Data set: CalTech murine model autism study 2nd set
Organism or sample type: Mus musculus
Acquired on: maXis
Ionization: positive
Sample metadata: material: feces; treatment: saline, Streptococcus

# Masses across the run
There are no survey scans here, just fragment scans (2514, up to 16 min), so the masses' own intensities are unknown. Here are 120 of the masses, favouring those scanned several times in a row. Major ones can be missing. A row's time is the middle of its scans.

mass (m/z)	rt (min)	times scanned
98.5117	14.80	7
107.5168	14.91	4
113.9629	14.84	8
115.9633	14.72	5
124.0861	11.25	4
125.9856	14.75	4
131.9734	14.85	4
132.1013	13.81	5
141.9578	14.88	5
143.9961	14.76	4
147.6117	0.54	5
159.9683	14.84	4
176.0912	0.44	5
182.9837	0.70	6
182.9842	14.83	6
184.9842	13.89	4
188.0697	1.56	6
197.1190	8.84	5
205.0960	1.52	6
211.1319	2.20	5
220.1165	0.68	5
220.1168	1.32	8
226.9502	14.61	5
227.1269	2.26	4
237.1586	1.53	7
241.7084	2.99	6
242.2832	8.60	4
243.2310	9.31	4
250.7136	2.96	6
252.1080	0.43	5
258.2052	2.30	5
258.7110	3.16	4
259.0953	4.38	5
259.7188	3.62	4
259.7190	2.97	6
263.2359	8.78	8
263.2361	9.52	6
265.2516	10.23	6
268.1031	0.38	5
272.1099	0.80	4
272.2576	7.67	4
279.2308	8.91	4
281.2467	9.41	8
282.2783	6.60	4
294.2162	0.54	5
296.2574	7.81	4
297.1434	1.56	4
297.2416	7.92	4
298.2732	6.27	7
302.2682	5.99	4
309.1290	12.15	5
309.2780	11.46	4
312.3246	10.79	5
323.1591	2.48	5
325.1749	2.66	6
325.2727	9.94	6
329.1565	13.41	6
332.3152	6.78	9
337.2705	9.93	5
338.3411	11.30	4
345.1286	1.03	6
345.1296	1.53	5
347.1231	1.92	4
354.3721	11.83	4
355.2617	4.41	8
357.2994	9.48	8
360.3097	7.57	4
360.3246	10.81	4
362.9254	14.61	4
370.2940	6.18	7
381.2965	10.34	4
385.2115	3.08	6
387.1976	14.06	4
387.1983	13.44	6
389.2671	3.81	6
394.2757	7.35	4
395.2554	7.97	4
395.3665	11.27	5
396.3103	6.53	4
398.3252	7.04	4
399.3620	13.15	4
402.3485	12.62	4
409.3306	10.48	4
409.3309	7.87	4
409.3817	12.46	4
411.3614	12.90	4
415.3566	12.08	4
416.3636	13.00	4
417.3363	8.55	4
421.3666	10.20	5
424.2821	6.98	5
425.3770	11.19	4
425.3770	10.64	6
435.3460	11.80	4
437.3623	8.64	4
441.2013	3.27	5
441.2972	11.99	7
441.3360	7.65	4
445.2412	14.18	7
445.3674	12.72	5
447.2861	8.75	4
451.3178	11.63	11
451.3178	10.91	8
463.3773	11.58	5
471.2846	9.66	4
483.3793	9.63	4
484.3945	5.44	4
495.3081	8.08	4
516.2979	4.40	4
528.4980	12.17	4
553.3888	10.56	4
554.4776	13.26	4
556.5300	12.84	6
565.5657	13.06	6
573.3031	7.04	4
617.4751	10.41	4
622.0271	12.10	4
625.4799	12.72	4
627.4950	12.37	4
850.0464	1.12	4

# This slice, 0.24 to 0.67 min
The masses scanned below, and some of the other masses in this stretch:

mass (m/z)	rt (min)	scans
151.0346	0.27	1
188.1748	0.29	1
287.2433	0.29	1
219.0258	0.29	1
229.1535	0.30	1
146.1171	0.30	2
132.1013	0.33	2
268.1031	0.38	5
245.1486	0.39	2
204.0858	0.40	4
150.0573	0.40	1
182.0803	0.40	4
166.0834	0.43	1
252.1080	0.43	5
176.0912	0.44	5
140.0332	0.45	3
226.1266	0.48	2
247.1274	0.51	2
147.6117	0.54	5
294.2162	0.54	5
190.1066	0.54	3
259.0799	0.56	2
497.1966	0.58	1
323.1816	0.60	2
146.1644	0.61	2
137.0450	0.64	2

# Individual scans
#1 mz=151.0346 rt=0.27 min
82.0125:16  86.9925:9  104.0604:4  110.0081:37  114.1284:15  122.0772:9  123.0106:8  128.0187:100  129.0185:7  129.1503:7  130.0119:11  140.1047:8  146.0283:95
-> Reads as magnesium adduct ion (MgC5H7N2O2+). Confidence 0.56.

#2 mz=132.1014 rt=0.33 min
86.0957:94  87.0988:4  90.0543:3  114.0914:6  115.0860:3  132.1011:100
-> Likely formula C6H13NO2 ([M+H]+, ion C6H14NO2+). Confidence 0.99. Likely class: Carboxylic acids and derivatives.
Annotated peaks: 86.0957 C5H12N+ loss of CH2O2 | 114.0914 C6H12NO+ loss of H2O | 132.1011 C6H14NO2+ precursor
Possible structures for C6H13NO2 [M+H]+ (probability): 0.10 2-(propylamino)propanoic acid, CCCNC(C)C(=O)O | 0.09 Leucine, CC(C)CC(N)C(=O)O | 0.81 other

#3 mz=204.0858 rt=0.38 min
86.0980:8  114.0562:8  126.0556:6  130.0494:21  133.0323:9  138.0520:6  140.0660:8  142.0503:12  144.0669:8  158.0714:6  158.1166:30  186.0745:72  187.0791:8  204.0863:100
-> Ion formula C8H14NO5+; adduct and structure open. Confidence 1.00.
Annotated peaks: 130.0494 C5H8NO3+ loss of C3H6O2 | 186.0745 C8H12NO4+ loss of H2O | 204.0863 C8H14NO5+ precursor
Possible structures for C8H15NO6 [M+H-H2O]+ (probability): 0.26 N-acetylglucosamine, CC(=O)NC1C(O)OC(CO)C(O)C1O | 0.74 other

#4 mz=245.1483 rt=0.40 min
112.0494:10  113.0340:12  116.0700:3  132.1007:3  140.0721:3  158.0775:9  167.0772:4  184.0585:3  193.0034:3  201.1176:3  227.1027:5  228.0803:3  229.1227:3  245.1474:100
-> Ion formula probably C11H21N2O4+. This spectrum alone may not be enough to confirm it.

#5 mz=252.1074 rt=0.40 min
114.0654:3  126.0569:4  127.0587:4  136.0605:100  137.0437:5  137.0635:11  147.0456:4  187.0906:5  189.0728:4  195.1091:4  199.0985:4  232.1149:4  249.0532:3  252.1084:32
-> Likely formula C10H13N5O3 ([M+H]+, ion C10H14N5O3+). This scan alone may not settle the call. Confidence 0.84.
Annotated peaks: 136.0605 C5H6N5+ | 252.1084 C10H14N5O3+ precursor
Possible structures for C10H13N5O3 [M+H]+ (probability): 0.19 cordycepin, Nc1ncnc2c1ncn2C1OC(CO)CC1O | 0.07 5'-deoxyadenosine, CC1OC(n2cnc3c(N)ncnc32)C(O)C1O | 0.05 Deoxyadenosine, Nc1ncnc2c1ncn2C1CC(O)C(CO)O1 | 0.03 Oxetanocin A, Nc1ncnc2c1ncn2C1OC(CO)C1CO | 0.66 other

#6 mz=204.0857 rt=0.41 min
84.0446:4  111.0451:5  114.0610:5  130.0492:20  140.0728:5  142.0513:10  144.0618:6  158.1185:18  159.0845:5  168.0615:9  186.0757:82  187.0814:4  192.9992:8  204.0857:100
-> Ion formula C8H14NO5+; adduct and structure open. Confidence 0.99.
Annotated peaks: 84.0446 C4H6NO+ | 130.0492 C5H8NO3+ loss of C3H6O2 | 186.0757 C8H12NO4+ loss of H2O | 204.0857 C8H14NO5+ precursor

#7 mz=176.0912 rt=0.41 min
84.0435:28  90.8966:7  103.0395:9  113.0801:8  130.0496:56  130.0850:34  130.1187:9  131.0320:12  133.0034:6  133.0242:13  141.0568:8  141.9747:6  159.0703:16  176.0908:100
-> Likely formula C7H13NO4 ([M+H]+, ion C7H14NO4+). Confidence 0.97.
Annotated peaks: 84.0435 C4H6NO+ loss of C3H8O3 | 130.0496 C5H8NO3+ loss of C2H6O | 130.0850 C6H12NO2+ loss of CH2O2 | 176.0908 C7H14NO4+ precursor
Possible structures for C7H13NO4 [M+H]+ (probability): 0.36 Poly(gamma-ethyl L-glutamate), CCOC(=O)CCC(N)C(=O)O | 0.07 dimethyl 2-aminopentanedioate, COC(=O)CCC(N)C(=O)OC | 0.57 other

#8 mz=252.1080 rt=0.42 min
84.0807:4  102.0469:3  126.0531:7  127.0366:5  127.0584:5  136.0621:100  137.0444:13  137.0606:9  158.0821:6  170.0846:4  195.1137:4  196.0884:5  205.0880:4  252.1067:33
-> Likely formula C10H13N5O3 ([M+H]+, ion C10H14N5O3+). Confidence 0.90.
Annotated peaks: 84.0807 C5H10N+ | 137.0444 C5H5N4O+ | 252.1067 C10H14N5O3+ precursor
Possible structures for C10H13N5O3 [M+H]+ (probability): 0.26 cordycepin, Nc1ncnc2c1ncn2C1OC(CO)CC1O | 0.09 5'-deoxyadenosine, CC1OC(n2cnc3c(N)ncnc32)C(O)C1O | 0.03 Oxetanocin A, Nc1ncnc2c1ncn2C1OC(CO)C1CO | 0.03 Nc1ncnc2c1ncn2C1OCC(CO)C1O | 0.03 Deoxyadenosine, Nc1ncnc2c1ncn2C1CC(O)C(CO)O1 | 0.56 other

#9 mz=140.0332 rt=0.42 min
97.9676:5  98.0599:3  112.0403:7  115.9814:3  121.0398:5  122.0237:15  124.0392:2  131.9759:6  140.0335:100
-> Ion formula C6H6NO3+; adduct and structure open. This scan alone may not settle the call.

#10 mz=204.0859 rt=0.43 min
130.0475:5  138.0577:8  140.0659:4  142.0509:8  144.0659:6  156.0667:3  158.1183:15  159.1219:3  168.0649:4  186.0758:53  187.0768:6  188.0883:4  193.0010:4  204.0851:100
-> Ion formula C8H14NO5+; adduct and structure open. Confidence 1.00.
Annotated peaks: 168.0649 C8H10NO3+ loss of 2 H2O | 186.0758 C8H12NO4+ loss of H2O | 204.0851 C8H14NO5+ precursor

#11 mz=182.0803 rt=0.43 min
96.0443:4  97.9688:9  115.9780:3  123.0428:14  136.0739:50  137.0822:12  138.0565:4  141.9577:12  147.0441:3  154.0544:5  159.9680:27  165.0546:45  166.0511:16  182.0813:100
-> Ion formula C9H12NO3+; adduct and structure open. This scan alone may not settle the call.

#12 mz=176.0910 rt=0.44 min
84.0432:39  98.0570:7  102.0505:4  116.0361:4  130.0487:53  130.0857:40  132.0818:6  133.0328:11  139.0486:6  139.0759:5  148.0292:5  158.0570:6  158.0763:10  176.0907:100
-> Likely formula C7H13NO4 ([M+H]+, ion C7H14NO4+). This scan alone may not settle the call. Confidence 0.89.
Annotated peaks: 84.0432 C4H6NO+ loss of C3H8O3 | 130.0487 C5H8NO3+ loss of C2H6O | 130.0857 C6H12NO2+ loss of CH2O2 | 176.0907 C7H14NO4+ precursor
Possible structures for C7H13NO4 [M+H]+ (probability): 0.31 Poly(gamma-ethyl L-glutamate), CCOC(=O)CCC(N)C(=O)O | 0.69 other

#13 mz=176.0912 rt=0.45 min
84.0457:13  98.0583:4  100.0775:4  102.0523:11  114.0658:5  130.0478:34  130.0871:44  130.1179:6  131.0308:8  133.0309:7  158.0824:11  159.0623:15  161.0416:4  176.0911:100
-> Ion formula C7H14NO4+; adduct and structure open.

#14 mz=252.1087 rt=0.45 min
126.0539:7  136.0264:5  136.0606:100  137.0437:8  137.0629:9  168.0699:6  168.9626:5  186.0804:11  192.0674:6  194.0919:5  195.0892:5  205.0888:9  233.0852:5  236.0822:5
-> Likely formula C10H13N5O3 ([M+H]+, ion C10H14N5O3+). Confidence 0.91.
Annotated peaks: 126.0539 C6H8NO2+ | 136.0606 C5H6N5+ | 194.0919 C9H12N3O2+ loss of CH2N2O
Possible structures for C10H13N5O3 [M+H]+ (probability): 0.22 cordycepin, Nc1ncnc2c1ncn2C1OC(CO)CC1O | 0.08 5'-deoxyadenosine, CC1OC(n2cnc3c(N)ncnc32)C(O)C1O | 0.05 Deoxyadenosine, Nc1ncnc2c1ncn2C1CC(O)C(CO)O1 | 0.04 Oxetanocin A, Nc1ncnc2c1ncn2C1OC(CO)C1CO | 0.61 other

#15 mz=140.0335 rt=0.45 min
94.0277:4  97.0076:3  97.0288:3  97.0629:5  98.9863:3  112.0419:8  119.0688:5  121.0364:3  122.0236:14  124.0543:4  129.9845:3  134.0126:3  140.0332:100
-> Likely formula C6H5NO3 ([M+H]+, ion C6H6NO3+).

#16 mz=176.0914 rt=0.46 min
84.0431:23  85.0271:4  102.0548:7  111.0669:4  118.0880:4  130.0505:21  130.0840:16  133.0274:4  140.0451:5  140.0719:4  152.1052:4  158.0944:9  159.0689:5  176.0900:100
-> Likely formula C7H13NO4 ([M+H]+, ion C7H14NO4+).

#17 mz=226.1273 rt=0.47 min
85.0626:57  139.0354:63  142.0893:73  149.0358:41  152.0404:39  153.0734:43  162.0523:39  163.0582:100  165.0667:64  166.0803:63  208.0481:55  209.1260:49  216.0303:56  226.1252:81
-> Ion formula probably C8H20NO6+. This scan alone may not settle the call. Some main peaks are unassigned, so the spectrum may be mixed.

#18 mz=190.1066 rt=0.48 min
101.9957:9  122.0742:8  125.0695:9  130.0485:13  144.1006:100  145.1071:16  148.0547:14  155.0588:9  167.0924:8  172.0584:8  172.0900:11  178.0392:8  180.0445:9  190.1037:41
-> Ion formula C8H16NO4+; adduct and structure open. Confidence 1.00. Likely class: Carboxylic acids and derivatives.
Annotated peaks: 130.0485 C5H8NO3+ loss of C3H8O | 144.1006 C7H14NO2+ loss of CH2O2

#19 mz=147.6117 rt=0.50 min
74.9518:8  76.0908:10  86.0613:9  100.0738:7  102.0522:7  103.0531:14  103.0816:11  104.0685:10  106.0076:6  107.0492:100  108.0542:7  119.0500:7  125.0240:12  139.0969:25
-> No confident formula. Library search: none.

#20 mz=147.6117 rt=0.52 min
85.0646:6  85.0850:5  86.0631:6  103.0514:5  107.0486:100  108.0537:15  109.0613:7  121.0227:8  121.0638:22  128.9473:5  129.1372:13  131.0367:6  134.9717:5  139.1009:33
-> No confident formula. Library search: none.

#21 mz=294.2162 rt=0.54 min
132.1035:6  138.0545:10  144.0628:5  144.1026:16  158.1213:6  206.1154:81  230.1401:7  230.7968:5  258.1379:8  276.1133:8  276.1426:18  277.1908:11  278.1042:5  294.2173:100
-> Ion formula probably C16H28N3O2+. This scan alone may not settle the call.

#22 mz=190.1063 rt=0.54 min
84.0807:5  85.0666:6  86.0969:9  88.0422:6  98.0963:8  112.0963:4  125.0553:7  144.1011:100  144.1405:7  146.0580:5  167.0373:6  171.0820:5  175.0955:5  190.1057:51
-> Ion formula C8H16NO4+; adduct and structure open. Confidence 0.97.
Annotated peaks: 84.0807 C5H10N+ | 86.0969 C5H12N+ | 98.0963 C6H12N+ loss of C2H4O4 | 144.1011 C7H14NO2+ loss of CH2O2 | 190.1057 C8H16NO4+ precursor

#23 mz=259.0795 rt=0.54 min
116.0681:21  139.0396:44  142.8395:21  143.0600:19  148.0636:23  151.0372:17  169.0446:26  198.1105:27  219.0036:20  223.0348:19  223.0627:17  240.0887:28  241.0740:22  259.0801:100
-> No confident formula. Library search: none.

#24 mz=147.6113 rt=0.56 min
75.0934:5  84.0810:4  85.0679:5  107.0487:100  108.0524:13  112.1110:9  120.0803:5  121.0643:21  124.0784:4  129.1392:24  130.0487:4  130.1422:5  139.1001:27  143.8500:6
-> No confident formula. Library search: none.

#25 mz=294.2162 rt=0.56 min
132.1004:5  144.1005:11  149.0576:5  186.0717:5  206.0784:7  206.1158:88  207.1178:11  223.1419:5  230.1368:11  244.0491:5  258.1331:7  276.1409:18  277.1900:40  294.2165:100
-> Likely formula C16H27N3O2 ([M+H]+, ion C16H28N3O2+). Confidence 0.89.
Annotated peaks: 132.1004 C6H14NO2+ | 144.1005 C7H14NO2+ | 206.1158 C12H16NO2+ loss of C4H12N2 | 223.1419 C12H19N2O2+ loss of C4H9N | 277.1900 C16H25N2O2+ loss of NH3 | 294.2165 C16H28N3O2+ precursor

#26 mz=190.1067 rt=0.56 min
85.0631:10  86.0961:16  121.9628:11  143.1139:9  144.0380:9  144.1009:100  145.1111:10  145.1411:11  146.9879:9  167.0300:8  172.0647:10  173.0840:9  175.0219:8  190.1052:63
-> Ion formula C8H16NO4+; adduct and structure open. Confidence 0.99.
Annotated peaks: 86.0961 C5H12N+ | 144.1009 C7H14NO2+ loss of CH2O2 | 190.1052 C8H16NO4+ precursor

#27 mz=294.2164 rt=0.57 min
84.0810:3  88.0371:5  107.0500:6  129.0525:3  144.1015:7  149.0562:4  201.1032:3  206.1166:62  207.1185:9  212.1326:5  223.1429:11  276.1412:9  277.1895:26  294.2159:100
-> Likely formula C16H27N3O2 ([M+H]+, ion C16H28N3O2+). Confidence 0.90.
Annotated peaks: 84.0810 C5H10N+ | 144.1015 C7H14NO2+ | 206.1166 C12H16NO2+ loss of C4H12N2 | 223.1429 C12H19N2O2+ loss of C4H9N | 277.1895 C16H25N2O2+ loss of NH3 | 294.2159 C16H28N3O2+ precursor

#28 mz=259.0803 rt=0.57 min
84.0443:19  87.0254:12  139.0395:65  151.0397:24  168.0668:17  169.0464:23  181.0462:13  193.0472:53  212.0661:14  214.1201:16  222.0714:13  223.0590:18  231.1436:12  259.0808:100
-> Ion formula probably C11H15O7+.

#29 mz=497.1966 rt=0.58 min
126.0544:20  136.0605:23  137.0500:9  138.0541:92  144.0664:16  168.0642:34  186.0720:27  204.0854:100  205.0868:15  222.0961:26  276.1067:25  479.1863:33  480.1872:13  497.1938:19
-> Tentatively (NAG)(NAM)-None, CC(=O)NC1C(OC2C(CO)OC(O)C(NC(C)=O)C2OC(C)C(=O)O)OC(CO)C(O)C1O or a related isomer (C19H32N2O13, [M+H]+). Confidence 0.55. Likely class: Organooxygen compounds.
Annotated peaks: 126.0544 C6H8NO2+ | 136.0605 C4H10NO4+ | 138.0541 C7H8NO2+ | 168.0642 C8H10NO3+ | 204.0854 C8H14NO5+ | 222.0961 C8H16NO6+ | 276.1067 C11H18NO7+ | 479.1863 C19H31N2O12+ loss of H2O | 497.1938 C19H33N2O13+ precursor
Possible structures for C19H32N2O13 [M+H]+ (probability): 0.22 (NAG)(NAM)-None, CC(=O)NC1C(OC2C(CO)OC(O)C(NC(C)=O)C2OC(C)C(=O)O)OC(CO)C(O)C1O | 0.19 beta-MurNAc-(1->4)-GlcpNAc, CC(=O)NC1C(O)OC(CO)C(OC2OC(CO)C(O)C(OC(C)C(=O)O)C2NC(C)=O)C1O | 0.03 CC(=O)NC(C=O)C(OC(=O)C(C)OC1C(O)C(CO)OC(O)C1NC(C)=O)C(O)C(O)CO | 0.56 other

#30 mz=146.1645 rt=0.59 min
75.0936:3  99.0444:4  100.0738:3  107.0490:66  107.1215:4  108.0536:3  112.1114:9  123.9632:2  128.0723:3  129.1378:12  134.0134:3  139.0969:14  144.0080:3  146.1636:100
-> Ion formula C7H20N3+; adduct and structure open.

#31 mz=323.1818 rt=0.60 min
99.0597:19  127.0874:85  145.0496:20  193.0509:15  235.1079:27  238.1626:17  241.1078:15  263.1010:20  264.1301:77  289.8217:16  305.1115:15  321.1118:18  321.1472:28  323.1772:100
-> No confident formula. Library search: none.

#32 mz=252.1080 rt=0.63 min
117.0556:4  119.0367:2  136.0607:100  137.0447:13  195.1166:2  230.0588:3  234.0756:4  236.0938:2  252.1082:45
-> Likely formula C10H13N5O3 ([M+H]+, ion C10H14N5O3+). This scan alone may not settle the call. Confidence 0.85.
Annotated peaks: 136.0607 C5H6N5+ | 137.0447 C5H5N4O+ | 252.1082 C10H14N5O3+ precursor
Possible structures for C10H13N5O3 [M+H]+ (probability): 0.23 cordycepin, Nc1ncnc2c1ncn2C1OC(CO)CC1O | 0.06 5'-deoxyadenosine, CC1OC(n2cnc3c(N)ncnc32)C(O)C1O | 0.05 Oxetanocin A, Nc1ncnc2c1ncn2C1OC(CO)C1CO | 0.04 Deoxyadenosine, Nc1ncnc2c1ncn2C1CC(O)C(CO)O1 | 0.03 Nc1ncnc2c1ncn2C1OCC(CO)C1O | 0.59 other

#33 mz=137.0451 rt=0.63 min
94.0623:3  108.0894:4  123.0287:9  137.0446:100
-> Ion formula probably C5H5N4O+. May be an in-source fragment. Confidence 0.69.
Annotated peaks: 123.0287 C4H3N4O+ loss of CH2 | 137.0446 C5H5N4O+ precursor

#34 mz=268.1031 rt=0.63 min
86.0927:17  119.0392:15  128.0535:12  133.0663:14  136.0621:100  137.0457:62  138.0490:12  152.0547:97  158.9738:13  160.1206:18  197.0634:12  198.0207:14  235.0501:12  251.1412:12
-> Likely formula C10H13N5O4 ([M+H]+, ion C10H14N5O4+).

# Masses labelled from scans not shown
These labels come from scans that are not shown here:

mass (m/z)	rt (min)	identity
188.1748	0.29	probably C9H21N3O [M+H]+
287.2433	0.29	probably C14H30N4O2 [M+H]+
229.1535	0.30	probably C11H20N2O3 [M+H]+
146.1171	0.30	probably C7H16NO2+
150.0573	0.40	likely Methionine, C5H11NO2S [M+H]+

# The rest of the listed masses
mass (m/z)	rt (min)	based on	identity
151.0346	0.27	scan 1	probably a magnesium adduct ion
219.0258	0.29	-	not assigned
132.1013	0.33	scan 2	probably C6H13NO2 [M+H]+
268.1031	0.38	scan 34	probably C10H13N5O4 [M+H]+
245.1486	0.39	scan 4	tentatively C11H21N2O4+
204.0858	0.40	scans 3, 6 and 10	C8H14NO5+
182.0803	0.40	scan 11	probably C9H12NO3+
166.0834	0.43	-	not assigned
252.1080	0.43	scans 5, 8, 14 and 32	probably C10H13N5O3 [M+H]+
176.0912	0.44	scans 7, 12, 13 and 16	probably C7H13NO4 [M+H]+
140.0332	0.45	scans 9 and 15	probably C6H5NO3 [M+H]+
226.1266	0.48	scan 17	tentatively C8H20NO6+ (the spectrum may be mixed)
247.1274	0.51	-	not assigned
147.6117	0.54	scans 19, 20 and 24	not assigned
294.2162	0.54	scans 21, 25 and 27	probably C16H27N3O2 [M+H]+
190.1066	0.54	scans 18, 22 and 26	C8H16NO4+
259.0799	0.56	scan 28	tentatively C11H15O7+
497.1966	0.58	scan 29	tentatively (NAG)(NAM)-None or an isomer, C19H32N2O13 [M+H]+
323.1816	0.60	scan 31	not assigned
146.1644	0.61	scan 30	probably C7H20N3+
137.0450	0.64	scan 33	tentatively C5H5N4O+